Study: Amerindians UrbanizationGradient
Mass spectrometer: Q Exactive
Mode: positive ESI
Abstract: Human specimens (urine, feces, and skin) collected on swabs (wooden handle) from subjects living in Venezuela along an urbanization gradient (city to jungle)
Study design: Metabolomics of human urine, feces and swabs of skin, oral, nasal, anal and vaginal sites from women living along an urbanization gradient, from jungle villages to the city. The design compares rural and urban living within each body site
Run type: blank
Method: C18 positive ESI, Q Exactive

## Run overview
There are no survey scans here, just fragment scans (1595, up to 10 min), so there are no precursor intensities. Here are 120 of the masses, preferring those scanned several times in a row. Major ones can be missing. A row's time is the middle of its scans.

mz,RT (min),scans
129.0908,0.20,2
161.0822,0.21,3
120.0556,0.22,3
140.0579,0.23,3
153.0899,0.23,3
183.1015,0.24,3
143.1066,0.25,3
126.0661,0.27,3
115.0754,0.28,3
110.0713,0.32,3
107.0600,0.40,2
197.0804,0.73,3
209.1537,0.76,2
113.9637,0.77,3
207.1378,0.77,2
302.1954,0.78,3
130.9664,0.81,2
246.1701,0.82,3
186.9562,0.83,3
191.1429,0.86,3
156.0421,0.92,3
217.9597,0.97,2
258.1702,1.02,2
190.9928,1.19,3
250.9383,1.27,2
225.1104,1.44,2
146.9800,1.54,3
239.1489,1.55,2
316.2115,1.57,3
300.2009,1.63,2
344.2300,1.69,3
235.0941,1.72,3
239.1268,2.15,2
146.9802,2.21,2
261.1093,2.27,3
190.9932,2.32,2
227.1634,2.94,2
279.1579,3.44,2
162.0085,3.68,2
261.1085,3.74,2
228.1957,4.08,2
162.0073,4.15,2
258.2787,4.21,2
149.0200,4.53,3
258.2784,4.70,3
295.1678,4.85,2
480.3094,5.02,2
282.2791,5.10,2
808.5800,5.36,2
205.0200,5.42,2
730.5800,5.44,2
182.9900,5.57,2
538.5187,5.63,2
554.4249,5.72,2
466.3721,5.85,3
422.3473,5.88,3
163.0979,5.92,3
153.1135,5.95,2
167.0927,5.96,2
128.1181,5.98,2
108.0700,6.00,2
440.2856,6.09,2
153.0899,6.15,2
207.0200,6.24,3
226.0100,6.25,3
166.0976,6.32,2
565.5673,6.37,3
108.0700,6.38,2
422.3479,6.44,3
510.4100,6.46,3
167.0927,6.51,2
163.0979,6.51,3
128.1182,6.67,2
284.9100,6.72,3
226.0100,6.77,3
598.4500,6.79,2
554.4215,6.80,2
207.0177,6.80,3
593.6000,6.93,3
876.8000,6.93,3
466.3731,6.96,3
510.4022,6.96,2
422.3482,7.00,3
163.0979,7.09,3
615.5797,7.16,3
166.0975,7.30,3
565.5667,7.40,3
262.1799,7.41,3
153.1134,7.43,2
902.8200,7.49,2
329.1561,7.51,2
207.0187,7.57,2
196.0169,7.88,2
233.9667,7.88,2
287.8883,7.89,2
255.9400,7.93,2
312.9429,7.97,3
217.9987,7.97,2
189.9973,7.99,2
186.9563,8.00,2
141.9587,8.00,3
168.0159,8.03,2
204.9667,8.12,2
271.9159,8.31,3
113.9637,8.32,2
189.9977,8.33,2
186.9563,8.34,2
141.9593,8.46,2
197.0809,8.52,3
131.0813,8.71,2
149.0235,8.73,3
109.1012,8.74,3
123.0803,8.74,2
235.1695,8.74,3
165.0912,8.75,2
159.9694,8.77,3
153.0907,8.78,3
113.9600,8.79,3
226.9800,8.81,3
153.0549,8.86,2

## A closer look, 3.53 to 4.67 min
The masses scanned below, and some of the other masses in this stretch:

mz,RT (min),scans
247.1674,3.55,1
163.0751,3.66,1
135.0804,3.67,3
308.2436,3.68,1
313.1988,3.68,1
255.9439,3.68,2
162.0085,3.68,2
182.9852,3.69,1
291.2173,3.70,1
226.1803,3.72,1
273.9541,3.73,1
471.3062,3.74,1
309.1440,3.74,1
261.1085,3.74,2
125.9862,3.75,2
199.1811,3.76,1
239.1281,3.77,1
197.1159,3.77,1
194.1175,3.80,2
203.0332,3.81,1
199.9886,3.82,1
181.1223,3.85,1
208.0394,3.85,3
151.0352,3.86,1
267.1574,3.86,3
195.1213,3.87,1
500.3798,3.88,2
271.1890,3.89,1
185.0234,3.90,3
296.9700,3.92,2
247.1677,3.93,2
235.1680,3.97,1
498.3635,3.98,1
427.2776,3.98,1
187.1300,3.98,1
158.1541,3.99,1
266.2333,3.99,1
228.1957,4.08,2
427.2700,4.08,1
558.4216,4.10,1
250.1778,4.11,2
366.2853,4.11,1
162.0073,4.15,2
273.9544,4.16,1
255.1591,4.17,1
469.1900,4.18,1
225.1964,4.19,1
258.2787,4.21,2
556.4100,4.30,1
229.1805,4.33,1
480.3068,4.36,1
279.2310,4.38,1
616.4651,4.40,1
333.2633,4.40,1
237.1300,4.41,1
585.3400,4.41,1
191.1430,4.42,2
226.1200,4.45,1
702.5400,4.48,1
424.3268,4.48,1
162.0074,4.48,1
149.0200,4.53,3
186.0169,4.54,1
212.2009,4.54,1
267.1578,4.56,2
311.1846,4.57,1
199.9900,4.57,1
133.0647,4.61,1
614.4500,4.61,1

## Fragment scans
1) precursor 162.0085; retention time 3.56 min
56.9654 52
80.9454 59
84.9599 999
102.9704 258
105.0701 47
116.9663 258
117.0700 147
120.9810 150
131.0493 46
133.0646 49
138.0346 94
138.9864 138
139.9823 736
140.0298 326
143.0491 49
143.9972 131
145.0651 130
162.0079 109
Likely inorganic or metal-containing ion.

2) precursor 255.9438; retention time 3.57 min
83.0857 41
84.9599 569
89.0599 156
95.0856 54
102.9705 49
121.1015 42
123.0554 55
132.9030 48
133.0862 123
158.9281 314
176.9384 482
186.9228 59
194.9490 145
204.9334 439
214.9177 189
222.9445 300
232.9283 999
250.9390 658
Likely inorganic or metal-containing ion.

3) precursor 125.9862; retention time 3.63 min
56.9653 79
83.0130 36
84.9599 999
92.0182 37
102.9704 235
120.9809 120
Likely calcium adduct ion: CaC3H4NO2+.

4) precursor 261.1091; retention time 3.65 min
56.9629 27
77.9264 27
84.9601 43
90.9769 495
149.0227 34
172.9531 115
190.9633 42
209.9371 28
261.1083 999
Likely inorganic or metal-containing ion.

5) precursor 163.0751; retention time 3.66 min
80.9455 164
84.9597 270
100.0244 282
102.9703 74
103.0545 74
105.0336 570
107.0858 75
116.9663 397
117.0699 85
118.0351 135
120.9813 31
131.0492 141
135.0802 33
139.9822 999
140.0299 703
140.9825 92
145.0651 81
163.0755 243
Ion formula probably C10H11O2+. Some main peaks are unassigned, so the spectrum may be mixed.

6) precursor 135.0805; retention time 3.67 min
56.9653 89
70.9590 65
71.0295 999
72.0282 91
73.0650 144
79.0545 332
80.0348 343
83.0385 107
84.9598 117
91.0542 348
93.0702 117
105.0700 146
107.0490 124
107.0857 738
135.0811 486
The ion is C9H11O+.
Structure candidates for C9H10O [M+H]+, most likely first: Cinnamic alcohol, OCC=Cc1ccccc1: 0.09; 2-Phenylpropanal, CC(C=O)c1ccccc1: 0.05; other: 0.86
Fragment ions: m/z 135.0811 C9H11O+ precursor; m/z 107.0857 C8H11+ (CO lost); m/z 107.0490 C7H7O+ (C2H4 lost); m/z 105.0700 C8H9+ (CH2O lost); m/z 93.0702 C7H9+ (C2H2O lost); m/z 91.0542 C7H7+ (C2H4O lost); m/z 79.0545 C6H7+ (C3H4O lost)

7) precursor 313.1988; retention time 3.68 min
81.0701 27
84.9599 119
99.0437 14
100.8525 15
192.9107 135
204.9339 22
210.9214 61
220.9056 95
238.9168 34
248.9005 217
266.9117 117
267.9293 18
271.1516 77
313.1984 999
Ion formula probably C15H30NaO5+. This ion alone may not settle the call.

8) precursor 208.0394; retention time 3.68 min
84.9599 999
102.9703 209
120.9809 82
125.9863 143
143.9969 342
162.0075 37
Likely calcium adduct ion: CaC7H10N3O2+.

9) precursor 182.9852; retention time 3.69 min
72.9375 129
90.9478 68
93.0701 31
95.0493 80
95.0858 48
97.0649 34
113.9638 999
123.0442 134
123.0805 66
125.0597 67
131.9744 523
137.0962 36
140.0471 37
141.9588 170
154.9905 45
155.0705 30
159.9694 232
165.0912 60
Likely iron adduct ion: FeC5H7N2O2+. A better scan would help confirm this.

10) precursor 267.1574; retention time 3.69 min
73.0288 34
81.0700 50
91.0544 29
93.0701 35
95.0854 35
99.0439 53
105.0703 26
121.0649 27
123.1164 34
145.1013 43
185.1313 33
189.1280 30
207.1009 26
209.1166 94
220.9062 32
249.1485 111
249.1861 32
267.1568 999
Fragments with one fitting formula: 145.1013 C11H13+, 123.1164 C9H15+, 95.0854 C7H11+, 93.0701 C7H9+, 91.0544 C7H7+, 81.0700 C6H9+, 73.0288 C3H5O2+.

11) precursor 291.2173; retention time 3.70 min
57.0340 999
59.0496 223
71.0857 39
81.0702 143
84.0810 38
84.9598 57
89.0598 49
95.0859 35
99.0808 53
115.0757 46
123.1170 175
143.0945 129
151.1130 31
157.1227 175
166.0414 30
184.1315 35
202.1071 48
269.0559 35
C15H31O5+; most likely C15H30O5 as [M+H]+. No structure assigned.
Structure candidates, most likely first: C=CCOCC(C)OCC(C)OCC(C)OCC(C)O as [M+H]+: 0.34; 2-[2-[2-(2-prop-2-enoxypropoxy)propoxy]propoxy]propan-1-ol, C=CCOC(C)COC(C)COC(C)COC(C)CO as [M+H]+: 0.12; PPG (5), CC(O)COC(C)COC(C)COC(C)COC(C)CO as [M+H-H2O]+: 0.07; other: 0.47
Fragment ions: m/z 157.1227 C9H17O2+ (C6H14O3 lost); m/z 123.1170 C9H15+; m/z 115.0757 C6H11O2+ (C9H20O3 lost); m/z 99.0808 C6H11O+ (C9H20O4 lost); m/z 89.0598 C4H9O2+; m/z 81.0702 C6H9+; m/z 59.0496 C3H7O+; m/z 57.0340 C3H5O+

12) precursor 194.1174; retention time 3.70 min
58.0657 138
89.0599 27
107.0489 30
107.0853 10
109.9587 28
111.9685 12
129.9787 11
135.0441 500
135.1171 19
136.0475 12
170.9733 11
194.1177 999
[M]+ of C11H16NO2; best candidate, uncertain: (4-carboxyphenyl)methyl-trimethylazanium, C[N+](C)(C)Cc1ccc(C(=O)O)cc1.
Structure candidates for C11H16NO2 [M]+, most likely first: (4-carboxyphenyl)methyl-trimethylazanium, C[N+](C)(C)Cc1ccc(C(=O)O)cc1: 0.56; (3-carboxyphenyl)methyl-trimethylazanium, C[N+](C)(C)Cc1cccc(C(=O)O)c1: 0.06; other: 0.38
Fragment ions: m/z 194.1177 C11H16NO2+ precursor; m/z 135.0441 C8H7O2+ (C3H9N lost); m/z 107.0489 C7H7O+ (C4H9NO lost); m/z 58.0657 C3H8N+ (C8H8O2 lost)

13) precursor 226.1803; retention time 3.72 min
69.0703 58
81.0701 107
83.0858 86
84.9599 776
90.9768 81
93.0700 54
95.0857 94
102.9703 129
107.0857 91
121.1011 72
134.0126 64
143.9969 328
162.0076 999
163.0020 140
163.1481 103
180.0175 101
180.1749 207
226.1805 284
Ion formula probably C13H24NO2+. Some main peaks are unassigned, so the spectrum may be mixed.

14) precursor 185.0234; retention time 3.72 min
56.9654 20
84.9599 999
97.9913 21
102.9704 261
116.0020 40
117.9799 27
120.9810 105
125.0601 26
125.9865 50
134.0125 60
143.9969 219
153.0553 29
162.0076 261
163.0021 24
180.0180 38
Likely calcium adduct ion: CaC5H9N2O3+.

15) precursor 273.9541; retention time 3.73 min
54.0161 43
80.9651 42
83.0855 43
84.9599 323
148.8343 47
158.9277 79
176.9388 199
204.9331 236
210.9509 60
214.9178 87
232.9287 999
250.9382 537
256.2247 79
Likely inorganic or metal-containing ion.

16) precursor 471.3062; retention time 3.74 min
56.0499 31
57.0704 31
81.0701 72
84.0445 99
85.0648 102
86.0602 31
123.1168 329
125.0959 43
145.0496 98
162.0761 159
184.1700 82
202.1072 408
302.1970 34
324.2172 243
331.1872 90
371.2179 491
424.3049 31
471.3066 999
Ion formula probably C24H43N2O7+.
Fragment ions: m/z 471.3066 C24H43N2O7+ precursor; m/z 371.2179 C18H31N2O6+ (C6H12O lost); m/z 331.1872 C15H27N2O6+ (C9H16O lost); m/z 324.2172 C18H30NO4+ (C6H13NO3 lost); m/z 302.1970 C15H28NO5+ (C9H15NO2 lost); m/z 202.1072 C9H16NO4+; m/z 184.1700 C11H22NO+; m/z 162.0761 C6H12NO4+; m/z 145.0496 C6H9O4+; m/z 125.0959 C8H13O+; m/z 123.1168 C9H15+; m/z 86.0602 C4H8NO+; m/z 85.0648 C5H9O+; m/z 84.0445 C4H6NO+; m/z 81.0701 C6H9+; m/z 57.0704 C4H9+; m/z 56.0499 C3H6N+

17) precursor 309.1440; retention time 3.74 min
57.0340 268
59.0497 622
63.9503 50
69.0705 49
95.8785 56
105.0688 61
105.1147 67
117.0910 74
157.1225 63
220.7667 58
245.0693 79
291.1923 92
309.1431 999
Ion formula probably C15H21N2O5+. This spectrum alone may not be enough to confirm it.
Fragment ions: m/z 309.1431 C15H21N2O5+ precursor; m/z 245.0693 C13H11NO4+•; m/z 157.1225 C9H17O2+ (C6H4N2O3 lost); m/z 117.0910 C6H13O2+ (C9H8N2O3 lost); m/z 69.0705 C5H9+; m/z 59.0497 C3H7O+; m/z 57.0340 C3H5O+

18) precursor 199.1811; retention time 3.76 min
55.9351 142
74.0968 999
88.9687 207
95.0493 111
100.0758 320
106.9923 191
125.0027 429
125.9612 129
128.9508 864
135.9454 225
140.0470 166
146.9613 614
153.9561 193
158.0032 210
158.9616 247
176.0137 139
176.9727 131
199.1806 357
Ion formula probably C11H23N2O+. A better scan would help confirm this. Some main peaks are unassigned, so the spectrum may be mixed.

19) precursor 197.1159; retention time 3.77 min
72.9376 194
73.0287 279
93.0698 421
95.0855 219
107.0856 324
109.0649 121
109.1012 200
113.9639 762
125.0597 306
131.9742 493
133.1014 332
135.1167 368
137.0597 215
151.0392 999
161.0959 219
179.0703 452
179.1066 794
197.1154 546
Losses from the precursor: H2O to 179.1066, 2 H2O to 161.0959. Fragments with one fitting formula: 135.1167 C10H15+, 133.1014 C10H13+, 109.1012 C8H13+, 107.0856 C8H11+, 95.0855 C7H11+, 93.0698 C7H9+, 73.0287 C3H5O2+.

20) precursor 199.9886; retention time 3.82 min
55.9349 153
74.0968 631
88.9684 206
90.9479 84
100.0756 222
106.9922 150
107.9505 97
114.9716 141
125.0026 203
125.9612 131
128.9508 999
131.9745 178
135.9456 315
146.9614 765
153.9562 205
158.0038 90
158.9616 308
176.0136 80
Likely inorganic or metal-containing ion.

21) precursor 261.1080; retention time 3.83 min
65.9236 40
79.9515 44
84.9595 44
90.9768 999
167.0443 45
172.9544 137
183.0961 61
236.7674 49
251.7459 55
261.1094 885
Ion formula probably C13H18NaO4+. This ion alone may not settle the call.

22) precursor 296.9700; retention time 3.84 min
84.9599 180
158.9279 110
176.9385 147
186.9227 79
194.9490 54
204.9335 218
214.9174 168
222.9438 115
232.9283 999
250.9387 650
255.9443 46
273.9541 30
Likely inorganic or metal-containing ion.

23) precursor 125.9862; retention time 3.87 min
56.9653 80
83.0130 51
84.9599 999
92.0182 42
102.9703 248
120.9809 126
Likely calcium adduct ion: CaC3H4NO2+.

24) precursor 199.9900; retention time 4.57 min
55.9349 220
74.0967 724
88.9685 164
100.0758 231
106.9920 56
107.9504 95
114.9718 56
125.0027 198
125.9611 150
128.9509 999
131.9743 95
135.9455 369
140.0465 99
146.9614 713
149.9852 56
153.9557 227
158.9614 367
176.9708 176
Likely inorganic or metal-containing ion.

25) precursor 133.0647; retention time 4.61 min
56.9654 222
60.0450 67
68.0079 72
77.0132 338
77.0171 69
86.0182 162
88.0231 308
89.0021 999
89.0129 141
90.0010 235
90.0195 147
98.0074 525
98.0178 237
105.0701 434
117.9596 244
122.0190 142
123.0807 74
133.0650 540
The ion is C9H9O+. Some main peaks are unassigned, so the spectrum may be mixed.

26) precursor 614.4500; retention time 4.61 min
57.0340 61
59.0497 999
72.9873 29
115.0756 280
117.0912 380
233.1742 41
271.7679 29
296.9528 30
C30H64NO11+; most likely C30H60O11 as [M+NH4]+. No structure assigned. Class: Organooxygen compounds.
Structure candidates for C30H60O11 [M+NH4]+, most likely first: CC(O)COC(C)COC(C)COC(C)COC(C)COC(C)COC(C)COC(C)COC(C)COCC1CO1 (in silico): 0.16; CC(CO)OCC(C)OCC(C)OCC(C)OCC(C)OCC(C)OCC(C)OCC(C)OCC(C)OCC1CO1 (in silico): 0.06; other: 0.78
Fragment ions: m/z 233.1742 C12H25O4+; m/z 117.0912 C6H13O2+; m/z 115.0756 C6H11O2+; m/z 59.0497 C3H7O+; m/z 57.0340 C3H5O+

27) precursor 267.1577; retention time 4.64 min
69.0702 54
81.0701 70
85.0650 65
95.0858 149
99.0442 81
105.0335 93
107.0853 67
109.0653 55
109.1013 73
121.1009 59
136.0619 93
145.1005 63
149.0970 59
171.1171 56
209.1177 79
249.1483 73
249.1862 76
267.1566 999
Losses from the precursor: H2O to 249.1483, C6H10O4 to 121.1009. Fragments with one fitting formula: 145.1005 C11H13+, 121.1009 C9H13+, 109.1013 C8H13+, 109.0653 C7H9O+, 107.0853 C8H11+, 95.0858 C7H11+, 85.0650 C5H9O+, 81.0701 C6H9+, 69.0702 C5H9+.

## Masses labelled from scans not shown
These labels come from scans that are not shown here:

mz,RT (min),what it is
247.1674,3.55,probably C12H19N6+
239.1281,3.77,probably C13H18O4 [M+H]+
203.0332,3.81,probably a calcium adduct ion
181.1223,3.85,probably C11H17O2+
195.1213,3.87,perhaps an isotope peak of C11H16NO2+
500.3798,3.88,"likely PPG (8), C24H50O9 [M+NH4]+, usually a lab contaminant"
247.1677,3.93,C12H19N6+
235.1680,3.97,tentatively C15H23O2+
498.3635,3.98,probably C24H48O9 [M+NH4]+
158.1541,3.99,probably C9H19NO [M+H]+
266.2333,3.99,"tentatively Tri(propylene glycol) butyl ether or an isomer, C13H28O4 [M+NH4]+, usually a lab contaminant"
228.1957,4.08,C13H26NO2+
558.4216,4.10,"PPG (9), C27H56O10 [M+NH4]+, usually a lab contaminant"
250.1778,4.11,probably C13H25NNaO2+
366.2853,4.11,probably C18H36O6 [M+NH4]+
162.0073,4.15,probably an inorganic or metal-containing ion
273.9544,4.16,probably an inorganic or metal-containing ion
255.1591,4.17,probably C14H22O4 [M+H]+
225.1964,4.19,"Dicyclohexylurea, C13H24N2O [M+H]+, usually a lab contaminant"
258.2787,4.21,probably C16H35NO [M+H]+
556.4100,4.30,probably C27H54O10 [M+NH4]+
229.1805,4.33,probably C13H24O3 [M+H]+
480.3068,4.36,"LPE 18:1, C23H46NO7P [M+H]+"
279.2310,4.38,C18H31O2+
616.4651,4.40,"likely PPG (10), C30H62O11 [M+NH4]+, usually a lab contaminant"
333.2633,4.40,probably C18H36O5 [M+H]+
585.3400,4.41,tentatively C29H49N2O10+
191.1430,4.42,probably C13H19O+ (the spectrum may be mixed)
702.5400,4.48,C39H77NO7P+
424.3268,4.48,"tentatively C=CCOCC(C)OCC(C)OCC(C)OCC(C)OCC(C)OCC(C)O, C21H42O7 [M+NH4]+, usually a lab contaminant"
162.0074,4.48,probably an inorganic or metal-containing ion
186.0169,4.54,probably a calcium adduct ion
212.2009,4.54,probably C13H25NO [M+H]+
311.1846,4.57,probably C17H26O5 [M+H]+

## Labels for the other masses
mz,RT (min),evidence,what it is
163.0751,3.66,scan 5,tentatively C10H11O2+ (the spectrum may be mixed)
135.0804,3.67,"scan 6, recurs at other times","C9H11O+ (perhaps background, or a peak's tail)"
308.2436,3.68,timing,probably [M+NH4]+ of the molecule that gives 291.2173 (C15H30O5)
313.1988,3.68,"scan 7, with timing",probably [M+Na]+ of the molecule that gives 291.2173 (C15H30O5)
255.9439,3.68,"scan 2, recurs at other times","probably an inorganic or metal-containing ion (perhaps background, or a peak's tail)"
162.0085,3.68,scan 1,probably an inorganic or metal-containing ion
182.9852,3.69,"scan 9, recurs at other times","probably an iron adduct ion (perhaps background, or a peak's tail)"
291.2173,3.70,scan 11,probably C15H30O5 [M+H]+
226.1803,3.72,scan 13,tentatively C13H24NO2+ (the spectrum may be mixed)
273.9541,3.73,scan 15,probably an inorganic or metal-containing ion
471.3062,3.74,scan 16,tentatively C24H43N2O7+
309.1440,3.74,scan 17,tentatively C15H21N2O5+
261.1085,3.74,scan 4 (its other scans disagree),probably an inorganic or metal-containing ion
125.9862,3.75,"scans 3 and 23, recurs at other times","probably a calcium adduct ion (perhaps background, or a peak's tail)"
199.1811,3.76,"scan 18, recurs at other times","tentatively C11H23N2O+ (the spectrum may be mixed) (perhaps background, or a peak's tail)"
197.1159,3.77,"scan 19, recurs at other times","unassigned (perhaps background, or a peak's tail)"
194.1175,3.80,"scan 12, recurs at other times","tentatively (4-carboxyphenyl)methyl-trimethylazanium, C11H16NO2 [M]+, usually a lab contaminant (perhaps background, or a peak's tail)"
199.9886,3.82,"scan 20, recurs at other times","probably an inorganic or metal-containing ion (perhaps background, or a peak's tail)"
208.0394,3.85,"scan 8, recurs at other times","probably a calcium adduct ion (perhaps background, or a peak's tail)"
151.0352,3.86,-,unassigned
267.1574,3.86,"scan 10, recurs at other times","unassigned (perhaps background, or a peak's tail)"
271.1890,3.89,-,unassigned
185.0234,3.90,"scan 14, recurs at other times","probably a calcium adduct ion (perhaps background, or a peak's tail)"
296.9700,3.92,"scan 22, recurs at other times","probably an inorganic or metal-containing ion (perhaps background, or a peak's tail)"
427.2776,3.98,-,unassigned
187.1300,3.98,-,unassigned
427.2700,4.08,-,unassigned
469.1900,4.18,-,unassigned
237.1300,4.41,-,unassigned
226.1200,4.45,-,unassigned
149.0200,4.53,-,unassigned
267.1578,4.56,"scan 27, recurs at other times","unassigned (perhaps background, or a peak's tail)"
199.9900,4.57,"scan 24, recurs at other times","probably an inorganic or metal-containing ion (perhaps background, or a peak's tail)"
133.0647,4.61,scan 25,probably C9H9O+ (the spectrum may be mixed)
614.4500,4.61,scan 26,probably C30H60O11 [M+NH4]+

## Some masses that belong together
- At 3.70 min, 3 masses probably come from one molecule, C15H30O5: 291.2173 [M+H]+, 313.1988 [M+Na]+ and 308.2436 [M+NH4]+.